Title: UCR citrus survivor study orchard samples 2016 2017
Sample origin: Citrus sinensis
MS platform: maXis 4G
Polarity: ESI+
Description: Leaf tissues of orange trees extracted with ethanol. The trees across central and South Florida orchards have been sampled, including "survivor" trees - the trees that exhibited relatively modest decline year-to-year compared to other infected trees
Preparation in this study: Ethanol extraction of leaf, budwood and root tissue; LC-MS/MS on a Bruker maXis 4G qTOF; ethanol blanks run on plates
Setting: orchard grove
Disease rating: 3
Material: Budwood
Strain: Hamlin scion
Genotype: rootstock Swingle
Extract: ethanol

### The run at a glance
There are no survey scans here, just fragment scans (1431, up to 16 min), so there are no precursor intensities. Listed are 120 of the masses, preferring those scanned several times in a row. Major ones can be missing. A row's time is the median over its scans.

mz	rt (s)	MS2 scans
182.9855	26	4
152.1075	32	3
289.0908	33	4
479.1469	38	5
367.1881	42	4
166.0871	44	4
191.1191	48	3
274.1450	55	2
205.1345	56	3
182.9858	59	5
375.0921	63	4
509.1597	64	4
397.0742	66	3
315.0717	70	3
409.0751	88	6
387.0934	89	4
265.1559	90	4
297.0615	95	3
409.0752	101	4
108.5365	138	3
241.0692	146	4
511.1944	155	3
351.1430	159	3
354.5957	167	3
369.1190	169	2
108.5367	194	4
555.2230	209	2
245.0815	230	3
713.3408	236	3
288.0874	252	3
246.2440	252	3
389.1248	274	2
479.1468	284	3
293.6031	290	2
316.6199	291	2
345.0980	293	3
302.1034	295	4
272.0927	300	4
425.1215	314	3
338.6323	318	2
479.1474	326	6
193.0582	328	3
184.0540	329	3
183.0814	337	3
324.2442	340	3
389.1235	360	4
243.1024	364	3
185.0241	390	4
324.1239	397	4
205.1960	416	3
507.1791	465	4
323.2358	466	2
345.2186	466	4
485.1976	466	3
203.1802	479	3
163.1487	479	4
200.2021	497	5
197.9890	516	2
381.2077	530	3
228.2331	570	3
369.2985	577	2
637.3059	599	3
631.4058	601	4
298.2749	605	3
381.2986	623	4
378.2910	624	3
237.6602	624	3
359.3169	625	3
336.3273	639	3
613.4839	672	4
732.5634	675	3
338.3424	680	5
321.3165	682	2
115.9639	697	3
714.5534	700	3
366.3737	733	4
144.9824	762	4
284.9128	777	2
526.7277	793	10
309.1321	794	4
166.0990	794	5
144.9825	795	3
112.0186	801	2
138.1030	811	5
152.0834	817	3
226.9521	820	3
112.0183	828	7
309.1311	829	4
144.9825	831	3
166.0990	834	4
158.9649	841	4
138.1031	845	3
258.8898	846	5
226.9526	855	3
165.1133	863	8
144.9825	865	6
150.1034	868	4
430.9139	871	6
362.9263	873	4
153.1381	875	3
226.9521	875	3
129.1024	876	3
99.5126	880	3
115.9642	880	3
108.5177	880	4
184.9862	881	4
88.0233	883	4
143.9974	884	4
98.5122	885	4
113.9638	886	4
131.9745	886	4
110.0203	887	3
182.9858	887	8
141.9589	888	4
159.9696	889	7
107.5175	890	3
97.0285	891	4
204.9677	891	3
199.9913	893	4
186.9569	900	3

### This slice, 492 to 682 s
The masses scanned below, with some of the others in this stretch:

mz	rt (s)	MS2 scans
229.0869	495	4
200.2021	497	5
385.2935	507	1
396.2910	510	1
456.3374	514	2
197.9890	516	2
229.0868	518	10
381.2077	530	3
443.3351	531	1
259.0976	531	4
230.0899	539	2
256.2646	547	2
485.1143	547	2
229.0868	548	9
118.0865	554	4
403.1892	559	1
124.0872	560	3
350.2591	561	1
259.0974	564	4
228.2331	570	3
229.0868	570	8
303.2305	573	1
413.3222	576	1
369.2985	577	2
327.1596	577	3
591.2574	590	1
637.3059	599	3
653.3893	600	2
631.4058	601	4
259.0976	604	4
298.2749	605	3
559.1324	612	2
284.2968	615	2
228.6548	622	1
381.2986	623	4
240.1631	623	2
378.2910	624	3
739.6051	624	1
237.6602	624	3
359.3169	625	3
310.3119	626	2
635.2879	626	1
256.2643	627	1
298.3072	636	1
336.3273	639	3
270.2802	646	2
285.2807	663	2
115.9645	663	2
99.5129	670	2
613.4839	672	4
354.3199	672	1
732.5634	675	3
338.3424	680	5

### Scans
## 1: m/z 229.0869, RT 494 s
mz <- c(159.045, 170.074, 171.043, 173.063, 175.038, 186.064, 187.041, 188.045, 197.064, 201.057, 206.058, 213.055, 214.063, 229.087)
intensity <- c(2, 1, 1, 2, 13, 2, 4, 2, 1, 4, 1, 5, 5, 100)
Ion formula C14H13O3+; adduct and structure open.
Assigned peaks: 229.087: C14H13O3+ precursor | 213.055: C13H9O3+ loss of CH4 | 175.038: C10H7O3+ loss of C4H6 | 171.043: C11H7O2+ loss of C3H6O

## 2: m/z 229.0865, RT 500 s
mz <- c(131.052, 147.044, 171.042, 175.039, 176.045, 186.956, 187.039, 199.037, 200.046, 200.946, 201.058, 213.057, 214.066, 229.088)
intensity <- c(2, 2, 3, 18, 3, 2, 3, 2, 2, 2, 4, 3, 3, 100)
Ion formula C14H13O3+; adduct and structure open. Class: Coumarins and derivatives.
Assigned peaks: 229.088: C14H13O3+ precursor | 187.039: C11H7O3+ loss of C3H6 | 175.039: C10H7O3+ loss of C4H6 | 171.042: C11H7O2+ loss of C3H6O | 147.044: C9H7O2+ loss of C5H6O
Ranked candidates: Marmesin, CC(C)(O)C1Cc2cc3ccc(=O)oc3cc2O1 as [M+H-H2O]+ 22% | angenomalin, C=C(C)C1Cc2c(ccc3ccc(=O)oc23)O1 as [M+H]+ 7% | 2-prop-1-en-2-yl-2,3-dihydrofuro[2,3-g]chromen-6-one, C=C(C)C1Cc2cc3oc(=O)ccc3cc2O1 as [M+H]+ 5% | none of these 66%

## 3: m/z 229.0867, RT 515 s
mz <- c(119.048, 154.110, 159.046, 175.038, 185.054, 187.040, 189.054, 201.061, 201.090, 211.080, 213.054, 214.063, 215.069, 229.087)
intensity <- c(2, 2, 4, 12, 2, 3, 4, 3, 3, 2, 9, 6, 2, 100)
Ion formula C14H13O3+; adduct and structure open.
Assigned peaks: 229.087: C14H13O3+ precursor | 213.054: C13H9O3+ loss of CH4 | 201.090: C13H13O2+ loss of CO | 189.054: C11H9O3+ loss of C3H4 | 187.040: C11H7O3+ loss of C3H6 | 175.038: C10H7O3+ loss of C4H6 | 119.048: C8H7O+ loss of C6H6O2
Ranked candidates: Seselin, CC1(C)C=Cc2c(ccc3ccc(=O)oc23)O1 as [M+H]+ 10% | Marmesin, CC(C)(O)C1Cc2cc3ccc(=O)oc3cc2O1 as [M+H-H2O]+ 7% | none of these 83%

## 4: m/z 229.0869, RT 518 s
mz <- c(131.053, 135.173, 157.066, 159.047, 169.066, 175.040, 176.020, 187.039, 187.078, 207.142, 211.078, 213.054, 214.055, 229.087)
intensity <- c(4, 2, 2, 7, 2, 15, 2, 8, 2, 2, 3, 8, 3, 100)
Ion formula C14H13O3+; adduct and structure open.
Assigned peaks: 229.087: C14H13O3+ precursor | 213.054: C13H9O3+ loss of CH4 | 187.039: C11H7O3+ loss of C3H6 | 175.040: C10H7O3+ loss of C4H6 | 169.066: C12H9O+ loss of C2H4O2 | 157.066: C11H9O+ loss of C3H4O2
Ranked candidates: angenomalin, C=C(C)C1Cc2c(ccc3ccc(=O)oc23)O1 as [M+H]+ 14% | 2-prop-1-en-2-yl-2,3-dihydrofuro[2,3-g]chromen-6-one, C=C(C)C1Cc2cc3oc(=O)ccc3cc2O1 as [M+H]+ 8% | Marmesin, CC(C)(O)C1Cc2cc3ccc(=O)oc3cc2O1 as [M+H-H2O]+ 5% | none of these 73%

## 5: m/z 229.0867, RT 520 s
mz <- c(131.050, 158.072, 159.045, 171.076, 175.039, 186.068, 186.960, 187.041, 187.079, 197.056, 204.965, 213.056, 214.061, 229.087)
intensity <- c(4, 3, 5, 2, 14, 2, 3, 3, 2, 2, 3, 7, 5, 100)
Ion formula C14H13O3+; adduct and structure open.
Assigned peaks: 229.087: C14H13O3+ precursor | 213.056: C13H9O3+ loss of CH4 | 175.039: C10H7O3+ loss of C4H6 | 159.045: C10H7O2+ loss of C4H6O | 131.050: C9H7O+ loss of C5H6O2
Ranked candidates for C14H12O3 [M+H]+: angenomalin, C=C(C)C1Cc2c(ccc3ccc(=O)oc23)O1 14% | 2-prop-1-en-2-yl-2,3-dihydrofuro[2,3-g]chromen-6-one, C=C(C)C1Cc2cc3oc(=O)ccc3cc2O1 13% | none of these 73%

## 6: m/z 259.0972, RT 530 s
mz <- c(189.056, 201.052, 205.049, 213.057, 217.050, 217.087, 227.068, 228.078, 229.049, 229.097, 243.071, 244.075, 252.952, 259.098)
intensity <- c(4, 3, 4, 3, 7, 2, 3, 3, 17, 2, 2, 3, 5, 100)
Ion formula C15H15O4+; adduct and structure open.
Assigned peaks: 259.098: C15H15O4+ precursor | 229.049: C13H9O4+ loss of C2H6 | 227.068: C14H11O3+ loss of CH4O | 217.087: C13H13O3+ loss of C2H2O | 217.050: C12H9O4+ loss of C3H6 | 205.049: C11H9O4+ loss of C4H6 | 189.056: C11H9O3+ loss of C4H6O
Ranked candidates for C15H14O4 [M+H]+: 5-Methoxyseselin, COc1cc2c(c3oc(=O)ccc13)C=CC(C)(C)O2 20% | Alloxanthoxyletin, COc1cc2oc(=O)ccc2c2c1C=CC(C)(C)O2 5% | Xanthoxyletin, COc1c2c(cc3oc(=O)ccc13)OC(C)(C)C=C2 5% | none of these 70%

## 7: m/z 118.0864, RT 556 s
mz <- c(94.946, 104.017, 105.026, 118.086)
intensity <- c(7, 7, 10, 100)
Ion formula C5H12NO2+; adduct and structure open.

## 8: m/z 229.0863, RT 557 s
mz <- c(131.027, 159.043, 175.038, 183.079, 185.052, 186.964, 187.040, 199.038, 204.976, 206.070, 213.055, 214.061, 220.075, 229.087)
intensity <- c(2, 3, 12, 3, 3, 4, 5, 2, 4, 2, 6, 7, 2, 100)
Ion formula C14H13O3+; adduct and structure open.
Assigned peaks: 229.087: C14H13O3+ precursor | 213.055: C13H9O3+ loss of CH4 | 199.038: C12H7O3+ loss of C2H6 | 187.040: C11H7O3+ loss of C3H6 | 183.079: C13H11O+ loss of CH2O2 | 175.038: C10H7O3+ loss of C4H6 | 159.043: C10H7O2+ loss of C4H6O
Ranked candidates: Marmesin, CC(C)(O)C1Cc2cc3ccc(=O)oc3cc2O1 as [M+H-H2O]+ 10% | angenomalin, C=C(C)C1Cc2c(ccc3ccc(=O)oc23)O1 as [M+H]+ 5% | Seselin, CC1(C)C=Cc2c(ccc3ccc(=O)oc23)O1 as [M+H]+ 5% | none of these 80%

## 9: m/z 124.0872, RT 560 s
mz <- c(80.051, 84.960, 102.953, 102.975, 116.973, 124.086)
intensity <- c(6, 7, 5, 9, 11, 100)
Ion formula C6H10N3+; adduct and structure open. This scan alone may not settle the call.

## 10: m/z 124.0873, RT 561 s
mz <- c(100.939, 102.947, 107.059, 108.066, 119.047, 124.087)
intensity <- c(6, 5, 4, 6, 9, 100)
Ion formula probably C6H10N3+.

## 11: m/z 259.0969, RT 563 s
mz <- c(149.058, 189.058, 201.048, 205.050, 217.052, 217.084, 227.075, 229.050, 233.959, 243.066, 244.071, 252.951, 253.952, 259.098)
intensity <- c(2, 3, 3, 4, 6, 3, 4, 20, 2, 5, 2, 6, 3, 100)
Ion formula C15H15O4+; adduct and structure open. Class: Coumarins and derivatives.
Assigned peaks: 259.098: C15H15O4+ precursor | 243.066: C14H11O4+ loss of CH4 | 229.050: C13H9O4+ loss of C2H6 | 217.084: C13H13O3+ loss of C2H2O | 205.050: C11H9O4+ loss of C4H6
Ranked candidates for C15H14O4 [M+H]+: 5-Methoxyseselin, COc1cc2c(c3oc(=O)ccc13)C=CC(C)(C)O2 8% | 4-methoxy-8,8-dimethylpyrano[2,3-f]chromen-2-one, COc1cc(=O)oc2c3c(ccc12)OC(C)(C)C=C3 7% | Xanthoxyletin, COc1c2c(cc3oc(=O)ccc13)OC(C)(C)C=C2 6% | Alloxanthoxyletin, COc1cc2oc(=O)ccc2c2c1C=CC(C)(C)O2 3% | none of these 76%

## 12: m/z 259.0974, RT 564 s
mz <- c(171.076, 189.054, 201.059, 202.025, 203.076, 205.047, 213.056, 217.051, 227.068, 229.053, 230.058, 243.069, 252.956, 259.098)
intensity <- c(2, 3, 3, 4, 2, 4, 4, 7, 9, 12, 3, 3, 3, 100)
Ion formula C15H15O4+; adduct and structure open. This scan alone may not settle the call.

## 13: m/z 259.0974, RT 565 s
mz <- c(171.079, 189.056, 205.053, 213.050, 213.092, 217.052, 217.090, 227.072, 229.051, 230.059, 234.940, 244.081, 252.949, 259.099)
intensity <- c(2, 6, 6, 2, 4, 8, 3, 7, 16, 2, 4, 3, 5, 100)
Losses from the precursor: CH4O to 227.072, C3H6 to 217.052, CH2O2 to 213.092. Candidate ion formulas, none certain: C10H20NaO4S+ 0.10. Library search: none.

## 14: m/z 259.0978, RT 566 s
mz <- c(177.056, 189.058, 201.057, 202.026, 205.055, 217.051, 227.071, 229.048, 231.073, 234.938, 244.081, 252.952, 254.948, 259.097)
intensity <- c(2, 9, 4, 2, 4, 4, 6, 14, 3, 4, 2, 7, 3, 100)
Ion formula probably C15H15O4+.

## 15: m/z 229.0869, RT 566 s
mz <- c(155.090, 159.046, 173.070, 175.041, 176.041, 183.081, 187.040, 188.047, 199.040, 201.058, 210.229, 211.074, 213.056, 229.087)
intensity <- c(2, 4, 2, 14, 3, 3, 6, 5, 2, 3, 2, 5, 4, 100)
Ion formula probably C14H13O3+.

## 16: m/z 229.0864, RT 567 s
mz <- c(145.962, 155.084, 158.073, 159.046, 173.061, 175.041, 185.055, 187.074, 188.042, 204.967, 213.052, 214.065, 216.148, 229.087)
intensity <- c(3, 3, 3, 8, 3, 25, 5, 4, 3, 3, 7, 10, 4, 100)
Ion C14H13O3+, likely [M+H]+ of C14H12O3; structure open.

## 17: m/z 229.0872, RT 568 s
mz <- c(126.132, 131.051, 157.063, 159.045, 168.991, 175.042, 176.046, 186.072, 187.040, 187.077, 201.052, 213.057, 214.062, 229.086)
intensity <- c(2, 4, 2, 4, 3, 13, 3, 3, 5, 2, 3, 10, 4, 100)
Ion formula probably C14H13O3+.

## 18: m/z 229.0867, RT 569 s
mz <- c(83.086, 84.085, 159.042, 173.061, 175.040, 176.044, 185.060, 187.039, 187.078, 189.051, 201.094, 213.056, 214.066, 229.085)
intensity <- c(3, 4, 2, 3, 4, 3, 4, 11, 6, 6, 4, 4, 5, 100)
Losses from the precursor: C3H6 to 187.039. Formula: undetermined. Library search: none.

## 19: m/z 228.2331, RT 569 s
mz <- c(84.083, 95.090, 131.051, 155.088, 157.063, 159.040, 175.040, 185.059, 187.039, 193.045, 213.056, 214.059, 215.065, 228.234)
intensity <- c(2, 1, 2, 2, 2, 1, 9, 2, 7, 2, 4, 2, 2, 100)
Ion formula C14H30NO+; adduct and structure open. This scan alone may not settle the call.

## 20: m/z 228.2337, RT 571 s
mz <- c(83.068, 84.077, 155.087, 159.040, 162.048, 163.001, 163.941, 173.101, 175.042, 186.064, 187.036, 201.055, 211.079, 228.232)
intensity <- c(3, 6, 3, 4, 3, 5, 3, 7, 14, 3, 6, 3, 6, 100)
Ion formula probably C14H30NO+. This scan alone may not settle the call.

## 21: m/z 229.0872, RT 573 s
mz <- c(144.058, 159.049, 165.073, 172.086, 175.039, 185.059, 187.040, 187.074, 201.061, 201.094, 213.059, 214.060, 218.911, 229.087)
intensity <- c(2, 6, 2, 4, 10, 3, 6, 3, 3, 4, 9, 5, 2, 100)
Losses from the precursor: C3H6 to 187.040. Formula: undetermined. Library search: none.

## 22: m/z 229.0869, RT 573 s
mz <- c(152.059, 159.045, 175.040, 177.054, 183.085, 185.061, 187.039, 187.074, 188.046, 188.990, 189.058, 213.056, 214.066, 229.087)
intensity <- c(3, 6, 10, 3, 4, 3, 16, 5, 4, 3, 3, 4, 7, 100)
Ion formula probably C14H13O3+. Class: Coumarins and derivatives.
Assigned peaks: 229.087: C14H13O3+ precursor | 213.056: C13H9O3+ loss of CH4 | 187.074: C12H11O2+ loss of C2H2O | 187.039: C11H7O3+ loss of C3H6 | 185.061: C12H9O2+ loss of C2H4O | 177.054: C10H9O3+ loss of C4H4 | 175.040: C10H7O3+ loss of C4H6 | 159.045: C10H7O2+ loss of C4H6O

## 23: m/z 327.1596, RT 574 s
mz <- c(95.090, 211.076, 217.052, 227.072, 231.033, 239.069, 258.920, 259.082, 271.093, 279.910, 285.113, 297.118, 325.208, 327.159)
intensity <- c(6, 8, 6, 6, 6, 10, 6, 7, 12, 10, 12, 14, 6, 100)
Ion formula probably C20H23O4+.

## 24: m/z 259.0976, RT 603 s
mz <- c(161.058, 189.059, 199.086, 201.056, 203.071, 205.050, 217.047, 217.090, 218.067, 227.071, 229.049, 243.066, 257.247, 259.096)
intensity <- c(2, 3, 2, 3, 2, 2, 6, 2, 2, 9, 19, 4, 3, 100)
Ion formula C15H15O4+; adduct and structure open. Class: Coumarins and derivatives.
Assigned peaks: 259.096: C15H15O4+ precursor | 243.066: C14H11O4+ loss of CH4 | 229.049: C13H9O4+ loss of C2H6 | 227.071: C14H11O3+ loss of CH4O | 205.050: C11H9O4+ loss of C4H6 | 203.071: C12H11O3+ loss of C3H4O | 201.056: C12H9O3+ loss of C3H6O | 161.058: C10H9O2+ loss of C5H6O2
Ranked candidates for C15H14O4 [M+H]+: 5-Methoxyseselin, COc1cc2c(c3oc(=O)ccc13)C=CC(C)(C)O2 10% | Xanthoxyletin, COc1c2c(cc3oc(=O)ccc13)OC(C)(C)C=C2 9% | 4-methoxy-8,8-dimethylpyrano[2,3-f]chromen-2-one, COc1cc(=O)oc2c3c(ccc12)OC(C)(C)C=C3 9% | Luvangetin, COc1c2c(cc3ccc(=O)oc13)C=CC(C)(C)O2 3% | none of these 69%

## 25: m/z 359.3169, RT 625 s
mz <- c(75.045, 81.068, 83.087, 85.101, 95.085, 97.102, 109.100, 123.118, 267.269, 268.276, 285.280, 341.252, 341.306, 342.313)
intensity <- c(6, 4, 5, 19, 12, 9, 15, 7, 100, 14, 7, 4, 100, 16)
Ion formula C21H43O4+; adduct and structure open. Class: Glycerolipids.
Assigned peaks: 341.306: C21H41O3+ loss of H2O | 285.280: C18H37O2+ loss of C3H6O2 | 267.269: C18H35O+ loss of C3H8O3 | 123.118: C9H15+ | 109.100: C8H13+ | 97.102: C7H13+ | 95.085: C7H11+ | 85.101: C6H13+ | 75.045: C3H7O2+

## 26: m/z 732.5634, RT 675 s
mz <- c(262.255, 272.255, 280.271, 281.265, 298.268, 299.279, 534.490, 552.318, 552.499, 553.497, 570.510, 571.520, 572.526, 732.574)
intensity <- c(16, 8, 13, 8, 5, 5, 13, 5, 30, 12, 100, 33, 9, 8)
Ion C40H78NO10+, likely [M+H]+ of C40H77NO10; structure open. Class: Sphingolipids.
Assigned peaks: 572.526: C34H70NO5+ loss of C6H8O5 | 570.510: C34H68NO5+ loss of C6H10O5 | 553.497: C38H65O2+ | 552.499: C34H66NO4+ loss of C6H12O6 | 534.490: C34H64NO3+ loss of C6H14O7

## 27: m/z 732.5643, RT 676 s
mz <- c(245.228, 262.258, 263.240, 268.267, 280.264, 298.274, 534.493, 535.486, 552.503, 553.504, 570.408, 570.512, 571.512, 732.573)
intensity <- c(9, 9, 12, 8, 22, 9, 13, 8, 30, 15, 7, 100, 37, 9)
Ion C40H78NO10+, likely [M+H]+ of C40H77NO10; structure open. Class: Sphingolipids.
Assigned peaks: 570.512: C34H68NO5+ loss of C6H10O5 | 552.503: C34H66NO4+ loss of C6H12O6 | 535.486: C38H63O+ | 298.274: C18H36NO2+ | 280.264: C18H34NO+

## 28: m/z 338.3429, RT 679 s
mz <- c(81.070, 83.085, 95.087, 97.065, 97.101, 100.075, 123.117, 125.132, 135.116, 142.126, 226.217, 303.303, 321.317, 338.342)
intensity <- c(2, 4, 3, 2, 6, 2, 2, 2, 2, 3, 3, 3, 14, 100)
Ion C22H44NO+, likely [M+H]+ of C22H43NO; structure open. Class: Fatty Acyls.
Assigned peaks: 338.342: C22H44NO+ precursor | 321.317: C22H41O+ loss of NH3 | 303.303: C22H39+ loss of H2O + NH3 | 226.217: C14H28NO+ loss of C8H16 | 135.116: C10H15+ | 125.132: C9H17+ | 123.117: C9H15+ | 100.075: C5H10NO+ | 97.101: C7H13+ | 97.065: C6H9O+ | 83.085: C6H11+ | 81.070: C6H9+

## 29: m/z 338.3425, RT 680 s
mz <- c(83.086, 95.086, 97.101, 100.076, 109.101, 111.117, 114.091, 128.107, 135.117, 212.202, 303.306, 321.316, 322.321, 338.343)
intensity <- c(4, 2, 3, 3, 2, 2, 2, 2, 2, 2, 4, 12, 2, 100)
[M+H]+ of FA 22:1 amide, C22H43NO; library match, given at the level the spectrum supports. The chain is known only by its carbons and double bonds. Compound class: fatty acid amide.
Assigned peaks: 338.343: C22H44NO+ precursor | 321.316: C22H41O+ loss of NH3 | 303.306: C22H39+ loss of H2O + NH3 | 212.202: C13H26NO+ loss of C9H18 | 135.117: C10H15+ | 128.107: C7H14NO+ | 114.091: C6H12NO+ | 111.117: C8H15+ | 109.101: C8H13+ | 100.076: C5H10NO+ | 97.101: C7H13+ | 95.086: C7H11+ | 83.086: C6H11+

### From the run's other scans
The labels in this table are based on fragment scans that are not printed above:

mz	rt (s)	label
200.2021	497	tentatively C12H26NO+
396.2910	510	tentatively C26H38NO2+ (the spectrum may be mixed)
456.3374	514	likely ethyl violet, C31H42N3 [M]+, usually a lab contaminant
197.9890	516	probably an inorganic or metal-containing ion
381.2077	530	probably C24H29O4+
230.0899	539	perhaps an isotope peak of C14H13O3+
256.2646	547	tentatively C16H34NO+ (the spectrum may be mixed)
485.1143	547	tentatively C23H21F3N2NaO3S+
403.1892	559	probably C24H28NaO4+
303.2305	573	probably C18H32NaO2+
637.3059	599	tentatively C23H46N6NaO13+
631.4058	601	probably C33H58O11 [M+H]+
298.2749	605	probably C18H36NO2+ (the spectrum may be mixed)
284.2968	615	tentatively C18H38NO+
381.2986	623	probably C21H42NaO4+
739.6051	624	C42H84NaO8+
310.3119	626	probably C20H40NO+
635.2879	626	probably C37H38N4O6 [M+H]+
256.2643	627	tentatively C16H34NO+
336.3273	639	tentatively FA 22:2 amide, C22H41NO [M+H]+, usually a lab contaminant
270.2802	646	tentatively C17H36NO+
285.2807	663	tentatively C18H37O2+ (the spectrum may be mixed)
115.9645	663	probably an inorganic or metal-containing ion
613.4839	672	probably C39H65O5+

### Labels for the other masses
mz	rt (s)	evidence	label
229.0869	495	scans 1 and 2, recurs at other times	C14H13O3+ (perhaps background, or a peak's tail)
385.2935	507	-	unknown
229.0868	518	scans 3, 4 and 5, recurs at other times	C14H13O3+ (perhaps background, or a peak's tail)
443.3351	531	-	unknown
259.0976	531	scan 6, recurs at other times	C15H15O4+ (perhaps background, or a peak's tail)
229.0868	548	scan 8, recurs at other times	C14H13O3+ (perhaps background, or a peak's tail)
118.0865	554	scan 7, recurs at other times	probably C5H12NO2+ (perhaps background, or a peak's tail)
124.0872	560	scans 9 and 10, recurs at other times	probably C6H10N3+ (perhaps background, or a peak's tail)
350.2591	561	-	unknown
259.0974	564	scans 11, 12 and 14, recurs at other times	C15H15O4+ (perhaps background, or a peak's tail)
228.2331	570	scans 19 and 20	probably C14H30NO+
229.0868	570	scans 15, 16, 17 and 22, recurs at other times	probably C14H12O3 [M+H]+ (perhaps background, or a peak's tail)
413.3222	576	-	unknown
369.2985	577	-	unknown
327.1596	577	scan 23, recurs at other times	tentatively C20H23O4+ (perhaps background, or a peak's tail)
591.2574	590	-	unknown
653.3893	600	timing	probably [M+Na]+ of the molecule that gives 631.4058 (C33H58O11)
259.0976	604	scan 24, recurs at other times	C15H15O4+ (perhaps background, or a peak's tail)
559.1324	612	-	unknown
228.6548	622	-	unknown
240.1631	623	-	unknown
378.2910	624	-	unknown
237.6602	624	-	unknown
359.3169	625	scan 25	C21H43O4+
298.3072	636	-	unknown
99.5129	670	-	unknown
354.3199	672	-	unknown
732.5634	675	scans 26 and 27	probably C40H77NO10 [M+H]+
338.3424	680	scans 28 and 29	putatively FA 22:1 amide, C22H43NO [M+H]+, usually a lab contaminant

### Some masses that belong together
- At 601 s, 2 masses probably come from one molecule, C33H58O11: 631.4058 [M+H]+ and 653.3893 [M+Na]+.